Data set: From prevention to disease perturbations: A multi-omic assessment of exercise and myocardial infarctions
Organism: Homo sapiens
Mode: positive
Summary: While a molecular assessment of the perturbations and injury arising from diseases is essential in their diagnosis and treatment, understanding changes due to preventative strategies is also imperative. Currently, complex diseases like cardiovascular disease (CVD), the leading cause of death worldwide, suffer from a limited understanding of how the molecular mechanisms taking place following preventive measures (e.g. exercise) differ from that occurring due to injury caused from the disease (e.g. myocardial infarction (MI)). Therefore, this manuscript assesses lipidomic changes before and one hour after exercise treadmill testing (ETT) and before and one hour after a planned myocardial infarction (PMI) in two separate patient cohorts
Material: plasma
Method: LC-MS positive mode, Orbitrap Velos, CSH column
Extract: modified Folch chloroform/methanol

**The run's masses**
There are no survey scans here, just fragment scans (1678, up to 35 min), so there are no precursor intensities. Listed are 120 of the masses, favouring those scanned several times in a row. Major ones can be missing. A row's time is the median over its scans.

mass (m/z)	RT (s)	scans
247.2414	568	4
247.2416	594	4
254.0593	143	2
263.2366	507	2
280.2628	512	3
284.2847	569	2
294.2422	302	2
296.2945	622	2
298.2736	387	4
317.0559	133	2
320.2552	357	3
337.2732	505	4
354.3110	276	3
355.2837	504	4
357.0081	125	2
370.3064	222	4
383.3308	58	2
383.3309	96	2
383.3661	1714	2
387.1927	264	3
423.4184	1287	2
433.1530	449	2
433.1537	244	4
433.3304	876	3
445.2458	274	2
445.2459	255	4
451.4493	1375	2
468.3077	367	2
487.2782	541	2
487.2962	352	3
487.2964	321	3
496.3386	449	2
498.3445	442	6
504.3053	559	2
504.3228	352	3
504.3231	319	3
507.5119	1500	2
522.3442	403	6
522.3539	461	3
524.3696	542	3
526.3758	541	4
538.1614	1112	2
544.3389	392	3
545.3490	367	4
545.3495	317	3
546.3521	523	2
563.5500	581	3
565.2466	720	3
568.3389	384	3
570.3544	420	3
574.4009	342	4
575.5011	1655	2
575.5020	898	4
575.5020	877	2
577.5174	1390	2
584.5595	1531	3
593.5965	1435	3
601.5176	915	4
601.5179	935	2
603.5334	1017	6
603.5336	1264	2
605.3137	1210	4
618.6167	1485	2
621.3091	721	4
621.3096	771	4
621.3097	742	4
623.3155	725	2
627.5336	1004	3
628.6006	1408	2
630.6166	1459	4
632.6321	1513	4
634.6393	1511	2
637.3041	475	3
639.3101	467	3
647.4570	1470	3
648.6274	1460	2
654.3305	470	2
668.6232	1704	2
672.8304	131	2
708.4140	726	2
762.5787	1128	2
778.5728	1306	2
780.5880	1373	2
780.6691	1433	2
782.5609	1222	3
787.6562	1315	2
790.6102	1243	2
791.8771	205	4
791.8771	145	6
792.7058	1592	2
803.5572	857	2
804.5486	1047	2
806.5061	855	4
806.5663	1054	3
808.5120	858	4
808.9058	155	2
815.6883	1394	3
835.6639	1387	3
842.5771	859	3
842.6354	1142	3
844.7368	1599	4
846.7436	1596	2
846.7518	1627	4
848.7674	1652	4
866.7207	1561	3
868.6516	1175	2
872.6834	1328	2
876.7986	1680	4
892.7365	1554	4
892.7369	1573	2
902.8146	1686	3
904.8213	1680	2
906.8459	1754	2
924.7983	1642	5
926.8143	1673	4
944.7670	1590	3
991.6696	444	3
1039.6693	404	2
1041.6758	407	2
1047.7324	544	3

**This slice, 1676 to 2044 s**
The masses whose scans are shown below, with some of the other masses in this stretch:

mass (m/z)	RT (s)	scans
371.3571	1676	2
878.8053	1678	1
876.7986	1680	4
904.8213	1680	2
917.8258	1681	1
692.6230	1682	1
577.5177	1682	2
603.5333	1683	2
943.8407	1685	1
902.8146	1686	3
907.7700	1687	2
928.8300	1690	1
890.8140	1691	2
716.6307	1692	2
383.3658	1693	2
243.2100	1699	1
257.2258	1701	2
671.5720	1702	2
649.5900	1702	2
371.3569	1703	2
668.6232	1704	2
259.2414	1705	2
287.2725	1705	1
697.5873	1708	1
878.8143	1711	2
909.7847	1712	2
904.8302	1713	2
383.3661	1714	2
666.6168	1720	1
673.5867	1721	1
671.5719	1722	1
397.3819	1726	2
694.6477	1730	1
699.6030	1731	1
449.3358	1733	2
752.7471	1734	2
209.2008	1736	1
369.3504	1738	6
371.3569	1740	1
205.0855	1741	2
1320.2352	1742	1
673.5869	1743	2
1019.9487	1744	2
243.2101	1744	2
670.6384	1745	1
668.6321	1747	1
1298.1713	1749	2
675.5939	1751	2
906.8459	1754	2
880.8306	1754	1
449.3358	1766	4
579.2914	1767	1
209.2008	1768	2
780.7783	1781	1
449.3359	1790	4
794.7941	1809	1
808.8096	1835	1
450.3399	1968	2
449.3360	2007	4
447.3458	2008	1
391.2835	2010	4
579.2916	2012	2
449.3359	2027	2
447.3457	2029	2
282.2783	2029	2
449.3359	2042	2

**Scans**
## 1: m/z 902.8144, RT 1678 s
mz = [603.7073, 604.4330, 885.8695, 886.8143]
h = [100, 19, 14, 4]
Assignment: The ion is C57H108NO6+. This scan alone may not settle the call.

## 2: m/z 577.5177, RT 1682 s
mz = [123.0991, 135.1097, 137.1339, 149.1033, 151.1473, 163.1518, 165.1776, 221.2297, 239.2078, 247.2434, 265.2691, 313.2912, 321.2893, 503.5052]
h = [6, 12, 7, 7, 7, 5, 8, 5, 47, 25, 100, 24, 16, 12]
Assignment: The ion is C37H69O4+. This scan alone may not settle the call.

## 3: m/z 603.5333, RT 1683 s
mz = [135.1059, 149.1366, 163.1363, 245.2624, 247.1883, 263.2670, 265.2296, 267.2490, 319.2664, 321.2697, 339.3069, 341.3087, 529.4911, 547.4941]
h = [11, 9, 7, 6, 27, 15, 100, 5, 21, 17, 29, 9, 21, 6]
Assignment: Best ion formula, uncertain: C39H71O4+. This scan alone may not settle the call. Some main peaks are unassigned, so the spectrum may be mixed.

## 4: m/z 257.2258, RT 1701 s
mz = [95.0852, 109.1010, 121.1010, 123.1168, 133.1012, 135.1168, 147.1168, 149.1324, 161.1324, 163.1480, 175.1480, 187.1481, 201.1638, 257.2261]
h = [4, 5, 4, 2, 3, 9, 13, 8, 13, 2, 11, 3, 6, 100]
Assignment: Fragment formulas: 161.1324 C12H17+, 147.1168 C11H15+. The ion is C19H29+. (p = 1.00) Class: Steroids and steroid derivatives.

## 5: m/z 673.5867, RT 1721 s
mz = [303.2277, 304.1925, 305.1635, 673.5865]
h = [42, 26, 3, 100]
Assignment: Formula only (level 4): ion C42H77N2O4+; adduct uncertain.

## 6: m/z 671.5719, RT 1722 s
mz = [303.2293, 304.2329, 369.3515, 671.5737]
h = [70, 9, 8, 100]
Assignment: Fragment formulas: 369.3515 C27H45+, 303.2293 C18H32NaO2+. Tentatively the lipid CE 18:2 (C45H76O2, [M+Na]+). (p = 0.57)

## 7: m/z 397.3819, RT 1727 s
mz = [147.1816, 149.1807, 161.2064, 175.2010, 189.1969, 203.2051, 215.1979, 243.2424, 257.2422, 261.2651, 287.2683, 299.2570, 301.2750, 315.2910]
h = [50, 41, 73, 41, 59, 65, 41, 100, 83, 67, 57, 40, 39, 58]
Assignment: Best ion formula, uncertain: C29H49+. This scan alone may not settle the call. Some main peaks are unassigned, so the spectrum may be mixed.

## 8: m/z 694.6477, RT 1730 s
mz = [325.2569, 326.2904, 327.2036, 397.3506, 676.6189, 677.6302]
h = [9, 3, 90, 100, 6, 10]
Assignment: Best ion formula, uncertain: C47H84NO2+. This scan alone may not settle the call. Some main peaks are unassigned, so the spectrum may be mixed.

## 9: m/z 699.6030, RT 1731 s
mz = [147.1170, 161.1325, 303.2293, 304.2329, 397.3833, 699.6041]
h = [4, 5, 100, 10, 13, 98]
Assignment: Likely SE 29:1/18:2, CCCCCC=CCC=CCCCCCCCC(=O)OC1CCC2(C)C(=CCC3C2CCC2(C)C(C(C)CCC(CC)C(C)C)CCC32)C1 or a close isomer (C47H80O2, [M+Na]+). (p = 0.79) Class: Steroids and steroid derivatives.

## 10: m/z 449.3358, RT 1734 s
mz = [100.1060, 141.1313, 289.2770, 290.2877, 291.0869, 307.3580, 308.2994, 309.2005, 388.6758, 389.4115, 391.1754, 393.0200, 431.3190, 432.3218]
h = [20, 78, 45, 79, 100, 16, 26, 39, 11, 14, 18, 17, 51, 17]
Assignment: Best ion formula, uncertain: C26H45N2O4+. This scan alone may not settle the call. Some main peaks are unassigned, so the spectrum may be mixed.

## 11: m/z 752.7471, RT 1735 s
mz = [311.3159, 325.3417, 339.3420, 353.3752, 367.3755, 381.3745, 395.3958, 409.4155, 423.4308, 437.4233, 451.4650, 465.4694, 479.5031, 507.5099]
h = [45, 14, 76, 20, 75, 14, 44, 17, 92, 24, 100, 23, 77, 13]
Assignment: Best ion formula, uncertain: C48H98NO4+. Some main peaks are unassigned, so the spectrum may be mixed.

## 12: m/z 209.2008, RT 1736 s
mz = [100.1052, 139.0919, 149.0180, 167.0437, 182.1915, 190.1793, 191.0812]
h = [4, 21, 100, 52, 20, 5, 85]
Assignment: Neutral losses: HCN to 182.1915. The ion is C13H25N2+. This scan alone may not settle the call. Some main peaks are unassigned, so the spectrum may be mixed.

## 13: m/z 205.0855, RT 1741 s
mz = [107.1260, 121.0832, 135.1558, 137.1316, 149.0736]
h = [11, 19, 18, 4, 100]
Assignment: The ion is C12H13O3+. This scan alone may not settle the call. Some main peaks are unassigned, so the spectrum may be mixed.

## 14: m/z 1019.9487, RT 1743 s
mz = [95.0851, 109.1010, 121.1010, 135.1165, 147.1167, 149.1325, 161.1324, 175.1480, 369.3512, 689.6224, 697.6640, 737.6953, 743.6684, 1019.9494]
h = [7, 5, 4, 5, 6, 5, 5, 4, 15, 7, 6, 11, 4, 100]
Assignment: Ion C72H123O2+, likely [M+H]+ of C72H122O2; structure open. This scan alone may not settle the call. (p = 0.71).
Structure candidates for C72H122O2 [M+H]+, most likely first:
- CC(C)CCCC(C)C1CCC2C3CC=C4CC(CCCCCCCCC=CCCCCCCCC(=O)OC5CCC6(C)C(=CCC7C6CCC6(C)C(C(C)CCCC(C)C)CCC76)C5)CCC4(C)C3CCC12C 0.25
- something else 0.75

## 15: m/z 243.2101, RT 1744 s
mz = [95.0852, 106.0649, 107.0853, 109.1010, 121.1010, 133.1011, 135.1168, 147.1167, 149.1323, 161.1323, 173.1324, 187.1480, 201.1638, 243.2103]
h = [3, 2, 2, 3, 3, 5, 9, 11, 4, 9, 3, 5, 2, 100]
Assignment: Fragments: 161.1323 C12H17+, 147.1167 C11H15+. The ion is C18H27+. (p = 1.00)

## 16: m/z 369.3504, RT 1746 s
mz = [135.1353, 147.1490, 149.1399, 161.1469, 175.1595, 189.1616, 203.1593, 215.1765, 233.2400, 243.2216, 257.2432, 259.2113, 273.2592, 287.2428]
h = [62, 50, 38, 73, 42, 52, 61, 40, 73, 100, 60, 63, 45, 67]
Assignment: The ion is C27H45+. This scan alone may not settle the call. Some main peaks are unassigned, so the spectrum may be mixed.

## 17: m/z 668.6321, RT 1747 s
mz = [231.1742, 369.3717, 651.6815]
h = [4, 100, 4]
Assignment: Best ion formula, uncertain: C45H82NO2+. (p = 0.56)

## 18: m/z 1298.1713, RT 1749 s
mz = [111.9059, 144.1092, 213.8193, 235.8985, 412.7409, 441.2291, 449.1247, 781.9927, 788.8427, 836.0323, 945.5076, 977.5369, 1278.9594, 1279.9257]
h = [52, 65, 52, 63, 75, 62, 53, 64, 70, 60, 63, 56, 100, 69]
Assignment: Best ion formula, uncertain: C90H153O4+. Another ion of the same compound would help confirm this.

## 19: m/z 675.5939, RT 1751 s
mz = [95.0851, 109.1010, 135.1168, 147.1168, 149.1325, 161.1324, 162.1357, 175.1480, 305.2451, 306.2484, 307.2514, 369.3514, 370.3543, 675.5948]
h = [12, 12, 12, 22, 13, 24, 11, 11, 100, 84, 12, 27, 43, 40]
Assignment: Likely the lipid CE 18:1 (C45H78O2, [M+Na]+). What was isolated is the M+2 isotope of that ion. (p = 0.78)

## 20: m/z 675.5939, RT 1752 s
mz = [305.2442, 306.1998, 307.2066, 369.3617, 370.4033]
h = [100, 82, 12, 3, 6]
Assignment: Tentatively the lipid CE 18:1 (C45H78O2, [M+Na]+). What was isolated is the M+2 isotope of that ion. (p = 0.69)

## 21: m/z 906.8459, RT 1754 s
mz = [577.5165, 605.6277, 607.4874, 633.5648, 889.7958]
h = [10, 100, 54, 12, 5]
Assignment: Best ion formula, uncertain: C57H112NO6+. This scan alone may not settle the call.

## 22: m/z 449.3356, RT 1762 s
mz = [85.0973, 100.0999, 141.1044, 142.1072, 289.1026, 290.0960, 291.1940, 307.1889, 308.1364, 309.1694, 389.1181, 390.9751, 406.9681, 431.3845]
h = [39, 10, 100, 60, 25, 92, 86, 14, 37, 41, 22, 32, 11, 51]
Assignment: Best ion formula, uncertain: C26H45N2O4+. This scan alone may not settle the call. Some main peaks are unassigned, so the spectrum may be mixed.

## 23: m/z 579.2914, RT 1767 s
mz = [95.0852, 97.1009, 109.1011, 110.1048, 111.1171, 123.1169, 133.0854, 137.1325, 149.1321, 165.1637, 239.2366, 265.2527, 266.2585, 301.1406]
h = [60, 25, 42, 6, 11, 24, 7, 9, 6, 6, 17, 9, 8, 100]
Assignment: Best ion formula, uncertain: C32H44NaO8+. (p = 0.59)

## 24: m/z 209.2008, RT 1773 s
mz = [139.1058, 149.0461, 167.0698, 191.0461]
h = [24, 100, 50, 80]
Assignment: Likely siloxane background ion. This scan alone may not settle the call. (p = 0.93)

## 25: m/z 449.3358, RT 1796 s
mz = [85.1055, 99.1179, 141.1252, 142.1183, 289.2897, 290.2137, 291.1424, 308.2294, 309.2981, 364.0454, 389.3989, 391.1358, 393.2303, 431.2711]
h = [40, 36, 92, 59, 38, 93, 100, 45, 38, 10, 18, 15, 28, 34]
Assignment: Best ion formula, uncertain: C26H45N2O4+. This scan alone may not settle the call.

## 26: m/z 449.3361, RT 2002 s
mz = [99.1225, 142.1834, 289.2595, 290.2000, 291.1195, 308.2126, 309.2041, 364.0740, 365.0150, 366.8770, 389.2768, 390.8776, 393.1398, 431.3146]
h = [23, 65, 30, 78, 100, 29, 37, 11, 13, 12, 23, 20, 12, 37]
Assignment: Best ion formula, uncertain: C26H45N2O4+. This scan alone may not settle the call.

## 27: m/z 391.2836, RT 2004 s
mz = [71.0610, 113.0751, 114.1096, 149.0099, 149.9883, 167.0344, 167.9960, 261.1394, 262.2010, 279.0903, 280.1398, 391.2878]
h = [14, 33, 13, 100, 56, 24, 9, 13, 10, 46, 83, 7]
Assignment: Best ion formula, uncertain: C24H39O4+. This scan alone may not settle the call. Some main peaks are unassigned, so the spectrum may be mixed.

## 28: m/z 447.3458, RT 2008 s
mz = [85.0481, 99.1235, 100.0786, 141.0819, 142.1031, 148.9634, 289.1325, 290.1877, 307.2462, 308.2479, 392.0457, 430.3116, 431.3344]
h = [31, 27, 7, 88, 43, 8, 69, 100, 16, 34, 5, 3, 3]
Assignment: Best ion formula, uncertain: C28H47O4+. This scan alone may not settle the call. Some main peaks are unassigned, so the spectrum may be mixed.

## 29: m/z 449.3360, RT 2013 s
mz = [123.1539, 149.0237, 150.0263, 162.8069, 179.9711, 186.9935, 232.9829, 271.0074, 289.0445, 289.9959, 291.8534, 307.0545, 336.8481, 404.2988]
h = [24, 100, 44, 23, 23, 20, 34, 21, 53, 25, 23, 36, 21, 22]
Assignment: Best ion formula, uncertain: C26H45N2O4+. This scan alone may not settle the call.

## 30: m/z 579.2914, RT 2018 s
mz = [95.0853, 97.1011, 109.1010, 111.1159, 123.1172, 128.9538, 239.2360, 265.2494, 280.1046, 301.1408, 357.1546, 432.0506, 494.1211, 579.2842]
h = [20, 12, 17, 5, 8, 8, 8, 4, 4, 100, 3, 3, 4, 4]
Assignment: Fragment formulas: 301.1408 C16H22NaO4+, 109.1010 C8H13+, 95.0853 C7H11+. Best ion formula, uncertain: C32H44NaO8+. (p = 0.59)

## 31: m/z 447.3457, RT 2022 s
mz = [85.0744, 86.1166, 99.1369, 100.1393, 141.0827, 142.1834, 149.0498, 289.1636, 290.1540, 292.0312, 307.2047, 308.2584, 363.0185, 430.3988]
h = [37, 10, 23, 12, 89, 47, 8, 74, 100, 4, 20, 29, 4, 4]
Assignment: Best ion formula, uncertain: C28H47O4+. This scan alone may not settle the call. Some main peaks are unassigned, so the spectrum may be mixed.

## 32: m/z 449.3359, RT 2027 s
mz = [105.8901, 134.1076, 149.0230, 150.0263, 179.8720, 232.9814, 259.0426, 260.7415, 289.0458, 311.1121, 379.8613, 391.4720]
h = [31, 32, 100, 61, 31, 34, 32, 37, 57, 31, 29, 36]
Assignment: Best ion formula, uncertain: C26H45N2O4+. This scan alone may not settle the call.

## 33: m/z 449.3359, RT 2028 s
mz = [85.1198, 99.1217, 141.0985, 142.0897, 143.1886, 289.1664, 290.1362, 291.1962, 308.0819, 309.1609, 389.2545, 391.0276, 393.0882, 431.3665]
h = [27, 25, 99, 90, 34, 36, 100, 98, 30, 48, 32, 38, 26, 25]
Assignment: Best ion formula, uncertain: C26H45N2O4+. This scan alone may not settle the call. Some main peaks are unassigned, so the spectrum may be mixed.

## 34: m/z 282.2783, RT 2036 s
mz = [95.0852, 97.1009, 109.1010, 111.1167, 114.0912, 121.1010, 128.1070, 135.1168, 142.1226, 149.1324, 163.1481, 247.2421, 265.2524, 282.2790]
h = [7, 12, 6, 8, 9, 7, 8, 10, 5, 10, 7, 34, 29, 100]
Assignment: Neutral losses: NH3 to 265.2524, H2O + NH3 to 247.2421. Assigned ions: 265.2524 C18H33O+, 247.2421 C18H31+, 135.1168 C10H15+, 97.1009 C7H13+. Tentatively the lipid FA 18:1 amide (C18H35NO, [M+H]+). (p = 0.61)

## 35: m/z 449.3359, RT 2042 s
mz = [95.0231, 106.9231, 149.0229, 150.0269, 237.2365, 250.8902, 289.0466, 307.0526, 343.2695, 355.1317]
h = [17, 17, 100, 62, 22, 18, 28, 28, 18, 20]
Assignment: Best ion formula, uncertain: C26H45N2O4+. This scan alone may not settle the call.

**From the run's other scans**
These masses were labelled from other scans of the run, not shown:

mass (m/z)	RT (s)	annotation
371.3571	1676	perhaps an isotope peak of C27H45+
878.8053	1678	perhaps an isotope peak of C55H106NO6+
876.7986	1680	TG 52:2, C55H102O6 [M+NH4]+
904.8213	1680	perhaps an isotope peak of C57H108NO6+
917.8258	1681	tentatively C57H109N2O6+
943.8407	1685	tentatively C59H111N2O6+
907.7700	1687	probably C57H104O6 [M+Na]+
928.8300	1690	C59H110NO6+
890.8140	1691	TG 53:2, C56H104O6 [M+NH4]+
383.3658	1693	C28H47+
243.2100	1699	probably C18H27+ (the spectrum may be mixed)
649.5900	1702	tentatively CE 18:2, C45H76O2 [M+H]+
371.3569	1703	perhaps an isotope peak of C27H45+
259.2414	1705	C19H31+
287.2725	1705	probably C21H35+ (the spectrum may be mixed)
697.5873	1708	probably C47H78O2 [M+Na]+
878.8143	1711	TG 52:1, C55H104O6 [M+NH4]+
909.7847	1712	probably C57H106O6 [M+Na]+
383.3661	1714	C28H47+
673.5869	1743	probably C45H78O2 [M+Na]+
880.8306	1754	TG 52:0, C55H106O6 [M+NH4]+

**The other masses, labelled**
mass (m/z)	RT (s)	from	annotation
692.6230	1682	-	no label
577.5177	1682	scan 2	probably C37H69O4+
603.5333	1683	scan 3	tentatively C39H71O4+ (the spectrum may be mixed)
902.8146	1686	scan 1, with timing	probably [M+NH4]+ of the molecule that gives 907.7700 (C57H104O6)
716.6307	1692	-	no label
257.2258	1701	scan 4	C19H29+
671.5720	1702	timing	probably [M+Na]+ of the molecule that gives 649.5900 (tentatively CE 18:2)
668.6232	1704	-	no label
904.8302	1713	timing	probably [M+NH4]+ of the molecule that gives 909.7847 (C57H106O6)
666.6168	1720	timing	probably [M+NH4]+ of the molecule that gives 671.5719 (tentatively CE 18:2)
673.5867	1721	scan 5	C42H77N2O4+
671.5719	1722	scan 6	tentatively CE 18:2, C45H76O2 [M+Na]+
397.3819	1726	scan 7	tentatively C29H49+ (the spectrum may be mixed)
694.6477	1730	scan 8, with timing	probably [M+NH4]+ of the molecule that gives 699.6030 (likely SE 29:1/18:2 or an isomer)
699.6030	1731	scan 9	likely SE 29:1/18:2 or an isomer, C47H80O2 [M+Na]+
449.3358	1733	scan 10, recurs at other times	tentatively C26H45N2O4+ (the spectrum may be mixed) (perhaps background, or a peak's tail)
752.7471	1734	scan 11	tentatively C48H98NO4+ (the spectrum may be mixed)
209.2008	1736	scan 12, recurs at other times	probably C13H25N2+ (the spectrum may be mixed) (perhaps background, or a peak's tail)
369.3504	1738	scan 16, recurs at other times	probably C27H45+ (the spectrum may be mixed) (perhaps background, or a peak's tail)
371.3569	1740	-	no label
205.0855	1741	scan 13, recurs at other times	probably C12H13O3+ (the spectrum may be mixed) (perhaps background, or a peak's tail)
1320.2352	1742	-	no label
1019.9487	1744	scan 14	probably C72H122O2 [M+H]+
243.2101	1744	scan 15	C18H27+
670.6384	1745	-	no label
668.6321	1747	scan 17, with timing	probably [M+NH4]+ of the molecule that gives 673.5869 (C45H78O2)
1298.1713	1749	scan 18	tentatively C90H153O4+
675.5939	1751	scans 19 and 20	perhaps an isotope peak of C45H78NaO2+
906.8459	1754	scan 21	tentatively C57H112NO6+
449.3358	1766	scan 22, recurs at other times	tentatively C26H45N2O4+ (the spectrum may be mixed) (perhaps background, or a peak's tail)
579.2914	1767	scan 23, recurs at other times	tentatively C32H44NaO8+ (perhaps background, or a peak's tail)
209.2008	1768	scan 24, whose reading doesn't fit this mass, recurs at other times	no label (perhaps background, or a peak's tail)
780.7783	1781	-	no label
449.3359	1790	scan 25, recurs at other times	tentatively C26H45N2O4+ (perhaps background, or a peak's tail)
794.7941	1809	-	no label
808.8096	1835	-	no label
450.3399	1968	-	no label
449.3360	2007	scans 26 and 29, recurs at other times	tentatively C26H45N2O4+ (perhaps background, or a peak's tail)
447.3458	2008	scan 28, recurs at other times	tentatively C28H47O4+ (the spectrum may be mixed) (perhaps background, or a peak's tail)
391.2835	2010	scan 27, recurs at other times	tentatively C24H39O4+ (the spectrum may be mixed) (perhaps background, or a peak's tail)
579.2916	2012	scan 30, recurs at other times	tentatively C32H44NaO8+ (perhaps background, or a peak's tail)
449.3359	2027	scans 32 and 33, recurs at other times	tentatively C26H45N2O4+ (perhaps background, or a peak's tail)
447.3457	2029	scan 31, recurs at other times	tentatively C28H47O4+ (the spectrum may be mixed) (perhaps background, or a peak's tail)
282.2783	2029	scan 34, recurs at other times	tentatively FA 18:1 amide, C18H35NO [M+H]+, usually a lab contaminant (perhaps background, or a peak's tail)
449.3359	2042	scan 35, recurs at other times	tentatively C26H45N2O4+ (perhaps background, or a peak's tail)

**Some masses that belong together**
- At 1687 s, 2 masses probably come from one molecule, C57H104O6: 907.7700 [M+Na]+ and 902.8146 [M+NH4]+.
- At 1702 s, 2 masses probably come from one molecule, tentatively CE 18:2 (C45H76O2): 649.5900 [M+H]+ and 671.5720 [M+Na]+.
- At 1712 s, 2 masses probably come from one molecule, C57H106O6: 909.7847 [M+Na]+ and 904.8302 [M+NH4]+.
- At 1722 s, 2 masses probably come from one molecule, tentatively CE 18:2 (C45H76O2): 671.5719 [M+Na]+ and 666.6168 [M+NH4]+.
- At 1731 s, 2 masses probably come from one molecule, likely SE 29:1/18:2 or an isomer (C47H80O2): 699.6030 [M+Na]+ and 694.6477 [M+NH4]+.
- At 1743 s, 2 masses probably come from one molecule, C45H78O2: 673.5869 [M+Na]+ and 668.6321 [M+NH4]+.